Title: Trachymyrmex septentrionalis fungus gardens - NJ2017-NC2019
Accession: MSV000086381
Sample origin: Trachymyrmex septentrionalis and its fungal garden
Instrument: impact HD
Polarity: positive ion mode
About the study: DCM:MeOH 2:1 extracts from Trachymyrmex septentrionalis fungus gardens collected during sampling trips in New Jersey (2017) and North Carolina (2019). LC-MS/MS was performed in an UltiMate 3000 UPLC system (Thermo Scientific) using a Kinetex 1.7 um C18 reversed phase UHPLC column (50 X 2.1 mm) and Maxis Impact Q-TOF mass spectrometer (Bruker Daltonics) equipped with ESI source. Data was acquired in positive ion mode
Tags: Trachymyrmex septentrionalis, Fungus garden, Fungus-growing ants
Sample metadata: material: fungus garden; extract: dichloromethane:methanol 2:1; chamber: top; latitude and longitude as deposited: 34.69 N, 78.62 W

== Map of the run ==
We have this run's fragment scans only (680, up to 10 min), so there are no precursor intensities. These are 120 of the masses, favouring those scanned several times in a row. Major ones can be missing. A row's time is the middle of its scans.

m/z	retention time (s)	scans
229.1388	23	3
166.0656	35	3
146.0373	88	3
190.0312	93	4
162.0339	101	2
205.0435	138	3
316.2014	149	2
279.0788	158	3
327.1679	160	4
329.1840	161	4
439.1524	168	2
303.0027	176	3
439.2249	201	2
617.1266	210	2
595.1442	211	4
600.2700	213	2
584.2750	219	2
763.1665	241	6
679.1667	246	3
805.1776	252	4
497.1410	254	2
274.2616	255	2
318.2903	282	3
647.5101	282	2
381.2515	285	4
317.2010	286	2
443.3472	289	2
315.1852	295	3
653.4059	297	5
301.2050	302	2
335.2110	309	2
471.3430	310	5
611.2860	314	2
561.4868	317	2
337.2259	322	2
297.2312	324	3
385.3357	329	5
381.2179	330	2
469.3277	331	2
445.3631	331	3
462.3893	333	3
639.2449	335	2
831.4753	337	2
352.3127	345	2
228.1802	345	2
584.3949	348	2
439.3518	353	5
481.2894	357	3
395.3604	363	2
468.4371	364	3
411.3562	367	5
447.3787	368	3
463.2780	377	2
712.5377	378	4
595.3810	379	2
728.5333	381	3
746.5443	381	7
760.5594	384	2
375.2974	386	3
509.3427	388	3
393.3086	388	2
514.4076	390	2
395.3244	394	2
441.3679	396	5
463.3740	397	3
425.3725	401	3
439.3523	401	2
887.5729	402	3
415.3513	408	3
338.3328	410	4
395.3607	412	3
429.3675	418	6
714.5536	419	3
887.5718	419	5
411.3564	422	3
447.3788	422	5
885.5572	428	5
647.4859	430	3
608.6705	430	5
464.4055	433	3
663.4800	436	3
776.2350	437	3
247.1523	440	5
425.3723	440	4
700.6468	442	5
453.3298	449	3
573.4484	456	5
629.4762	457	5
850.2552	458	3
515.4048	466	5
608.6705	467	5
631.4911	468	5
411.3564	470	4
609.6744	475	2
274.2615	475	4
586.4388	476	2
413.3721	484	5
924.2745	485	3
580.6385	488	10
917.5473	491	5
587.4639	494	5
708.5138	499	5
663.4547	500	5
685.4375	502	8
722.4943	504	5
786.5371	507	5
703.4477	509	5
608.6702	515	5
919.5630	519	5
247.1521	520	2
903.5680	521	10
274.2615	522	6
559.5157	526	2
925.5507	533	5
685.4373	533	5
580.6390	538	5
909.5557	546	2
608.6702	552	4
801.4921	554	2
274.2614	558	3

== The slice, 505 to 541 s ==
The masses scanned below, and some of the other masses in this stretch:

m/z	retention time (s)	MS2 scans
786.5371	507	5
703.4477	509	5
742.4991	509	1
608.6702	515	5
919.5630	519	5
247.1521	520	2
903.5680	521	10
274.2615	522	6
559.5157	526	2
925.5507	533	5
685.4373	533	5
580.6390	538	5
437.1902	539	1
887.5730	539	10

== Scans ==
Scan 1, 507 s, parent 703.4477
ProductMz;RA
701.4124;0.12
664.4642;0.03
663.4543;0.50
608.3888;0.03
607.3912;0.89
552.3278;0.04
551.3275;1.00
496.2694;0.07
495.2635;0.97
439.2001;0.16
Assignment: Tentative composition C42H65NaO5P+.
Peak assignments:
663.4543 C42H64O4P+
607.3912 C38H56O4P+
495.2635 C28H41NaO4P+
439.2001 C24H33NaO4P+

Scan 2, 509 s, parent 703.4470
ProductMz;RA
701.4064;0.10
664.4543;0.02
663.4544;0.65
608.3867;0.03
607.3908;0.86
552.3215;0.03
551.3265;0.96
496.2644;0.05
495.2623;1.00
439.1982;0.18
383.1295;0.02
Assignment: Tentative composition C42H65NaO5P+.
Peak assignments:
663.4544 C42H64O4P+
607.3908 C38H56O4P+
551.3265 C32H49NaO4P+
495.2623 C28H41NaO4P+

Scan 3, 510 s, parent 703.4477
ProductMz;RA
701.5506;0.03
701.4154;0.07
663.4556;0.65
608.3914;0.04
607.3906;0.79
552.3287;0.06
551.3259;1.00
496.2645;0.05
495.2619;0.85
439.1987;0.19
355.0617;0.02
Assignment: Tentative composition C42H65NaO5P+.
Peak assignments:
663.4556 C42H64O4P+
551.3259 C32H49NaO4P+

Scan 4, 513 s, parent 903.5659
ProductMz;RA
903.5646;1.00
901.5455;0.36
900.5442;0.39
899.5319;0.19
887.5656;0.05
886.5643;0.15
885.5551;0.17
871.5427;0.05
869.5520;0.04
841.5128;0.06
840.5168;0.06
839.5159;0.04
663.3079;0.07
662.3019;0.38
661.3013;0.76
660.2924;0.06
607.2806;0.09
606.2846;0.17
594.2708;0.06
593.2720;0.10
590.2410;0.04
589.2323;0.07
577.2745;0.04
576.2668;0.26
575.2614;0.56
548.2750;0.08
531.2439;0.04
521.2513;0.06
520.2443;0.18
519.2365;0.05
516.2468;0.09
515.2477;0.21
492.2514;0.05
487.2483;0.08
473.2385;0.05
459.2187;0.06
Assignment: Tentative composition C55H75N4O7+. This spectrum alone may not be enough to confirm it.

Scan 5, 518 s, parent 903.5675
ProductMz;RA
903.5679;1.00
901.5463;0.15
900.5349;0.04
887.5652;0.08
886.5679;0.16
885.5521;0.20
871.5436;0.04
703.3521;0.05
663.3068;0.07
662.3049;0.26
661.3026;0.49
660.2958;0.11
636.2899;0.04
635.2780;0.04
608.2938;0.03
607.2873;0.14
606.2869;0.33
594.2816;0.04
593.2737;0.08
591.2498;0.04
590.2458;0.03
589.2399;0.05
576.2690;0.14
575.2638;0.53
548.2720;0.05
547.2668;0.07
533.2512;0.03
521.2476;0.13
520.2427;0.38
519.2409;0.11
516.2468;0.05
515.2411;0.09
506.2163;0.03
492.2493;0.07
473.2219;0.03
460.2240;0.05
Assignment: Tentative composition C55H75N4O7+. This spectrum alone may not be enough to confirm it.
Peak assignments:
903.5679 C55H75N4O7+ (precursor)
885.5521 C55H73N4O6+
661.3026 C39H41N4O6+
660.2958 C41H42NO7+
606.2869 C38H40NO6+
591.2498 C36H35N2O6+
575.2638 C35H35N4O4+
547.2668 C31H37N3O6+•
520.2427 C29H34N3O6+
519.2409 C34H33NO4+•
515.2411 C30H33N3O5+•
506.2163 C29H32NO7+
492.2493 C28H34N3O5+
473.2219 C32H29N2O2+
460.2240 C27H30N3O4+

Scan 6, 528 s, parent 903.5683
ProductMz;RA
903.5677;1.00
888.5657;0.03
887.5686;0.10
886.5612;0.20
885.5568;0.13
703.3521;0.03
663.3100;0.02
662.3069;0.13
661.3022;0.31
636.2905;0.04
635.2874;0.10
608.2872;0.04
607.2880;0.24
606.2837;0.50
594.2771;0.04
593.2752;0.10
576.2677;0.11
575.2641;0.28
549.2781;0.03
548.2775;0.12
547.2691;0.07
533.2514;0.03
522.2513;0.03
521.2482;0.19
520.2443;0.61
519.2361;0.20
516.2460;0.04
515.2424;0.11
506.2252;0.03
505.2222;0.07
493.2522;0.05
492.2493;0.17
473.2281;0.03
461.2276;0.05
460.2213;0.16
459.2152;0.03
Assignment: Tentative composition C55H75N4O7+. This spectrum alone may not be enough to confirm it.
Peak assignments:
903.5677 C55H75N4O7+ (precursor)
886.5612 C55H74N4O6+•
661.3022 C39H41N4O6+
635.2874 C37H39N4O6+
593.2752 C35H37N4O5+
575.2641 C35H35N4O4+
520.2443 C29H34N3O6+
515.2424 C32H35O6+
492.2493 C28H34N3O5+
473.2281 C25H33N2O7+
460.2213 C24H32N2O7+•

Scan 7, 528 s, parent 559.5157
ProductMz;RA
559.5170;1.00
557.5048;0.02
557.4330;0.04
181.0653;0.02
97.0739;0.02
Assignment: Reads as inorganic or metal-containing ion. A better scan would help confirm this.

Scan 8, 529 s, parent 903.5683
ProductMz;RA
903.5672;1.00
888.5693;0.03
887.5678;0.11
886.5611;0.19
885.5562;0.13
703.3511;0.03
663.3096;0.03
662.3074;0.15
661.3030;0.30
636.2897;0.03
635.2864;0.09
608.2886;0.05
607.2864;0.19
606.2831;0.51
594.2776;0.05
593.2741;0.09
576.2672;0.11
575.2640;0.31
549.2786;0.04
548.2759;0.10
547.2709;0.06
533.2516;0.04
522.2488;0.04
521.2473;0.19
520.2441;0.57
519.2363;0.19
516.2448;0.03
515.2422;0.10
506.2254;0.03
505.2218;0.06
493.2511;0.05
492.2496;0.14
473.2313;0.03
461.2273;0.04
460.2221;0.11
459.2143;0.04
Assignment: C55H75N4O7+; most likely C55H74N4O7 as [M+H]+. No structure assigned. A better scan would help confirm this.
Peak assignments:
903.5672 C55H75N4O7+ (precursor)
886.5611 C55H74N4O6+•
661.3030 C39H41N4O6+
635.2864 C37H39N4O6+
593.2741 C35H37N4O5+
575.2640 C35H35N4O4+
548.2759 C31H38N3O6+
547.2709 C34H35N4O3+
520.2441 C29H34N3O6+
515.2422 C32H35O6+
505.2218 C30H33O7+
492.2496 C28H34N3O5+
473.2313 C30H33O5+
460.2221 C27H30N3O4+

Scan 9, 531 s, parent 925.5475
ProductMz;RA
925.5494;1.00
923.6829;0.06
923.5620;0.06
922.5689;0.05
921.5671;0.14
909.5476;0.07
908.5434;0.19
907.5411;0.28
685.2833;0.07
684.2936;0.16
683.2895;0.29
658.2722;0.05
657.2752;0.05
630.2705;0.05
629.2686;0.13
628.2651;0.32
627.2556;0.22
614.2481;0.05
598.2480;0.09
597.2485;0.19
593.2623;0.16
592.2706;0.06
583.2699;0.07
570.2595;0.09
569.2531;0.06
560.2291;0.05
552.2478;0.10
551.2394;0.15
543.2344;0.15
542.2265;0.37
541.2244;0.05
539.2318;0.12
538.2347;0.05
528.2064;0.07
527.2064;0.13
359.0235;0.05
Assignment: C55H74N4NaO7+; most likely C55H74N4O7 as [M+Na]+. No structure assigned. Likely class: Tetrapyrroles and derivatives. Another ion of the same compound would help confirm this.
Peak assignments:
925.5494 C55H74N4NaO7+ (precursor)
908.5434 C55H73N4NaO6+•
684.2936 C41H43NNaO7+
614.2481 C35H35N4NaO5+•
593.2623 C34H38N2NaO6+
592.2706 C37H38NO6+
570.2595 C33H36N3O6+
551.2394 C33H36NaO6+
543.2344 C31H36NaO7+
542.2265 C29H33N3NaO6+
541.2244 C34H29N4O3+

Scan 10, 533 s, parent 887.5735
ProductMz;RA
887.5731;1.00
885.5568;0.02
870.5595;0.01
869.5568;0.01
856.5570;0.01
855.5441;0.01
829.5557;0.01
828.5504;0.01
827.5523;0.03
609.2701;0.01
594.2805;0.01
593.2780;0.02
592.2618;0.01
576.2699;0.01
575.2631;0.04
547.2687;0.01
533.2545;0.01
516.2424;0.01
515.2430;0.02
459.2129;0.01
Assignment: Mass differences fit CH4O to 855.5441, C2H4O2 to 827.5523.

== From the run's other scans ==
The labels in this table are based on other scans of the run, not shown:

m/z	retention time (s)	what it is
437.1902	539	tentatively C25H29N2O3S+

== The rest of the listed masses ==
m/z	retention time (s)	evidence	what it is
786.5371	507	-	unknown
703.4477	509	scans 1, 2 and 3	tentatively C42H65NaO5P+
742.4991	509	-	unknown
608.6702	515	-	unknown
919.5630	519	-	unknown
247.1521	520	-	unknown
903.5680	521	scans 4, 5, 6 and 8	probably C55H74N4O7 [M+H]+
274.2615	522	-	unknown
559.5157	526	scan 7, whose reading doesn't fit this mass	unknown
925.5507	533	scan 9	probably C55H74N4O7 [M+Na]+
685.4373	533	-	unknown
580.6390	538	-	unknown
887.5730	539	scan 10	unknown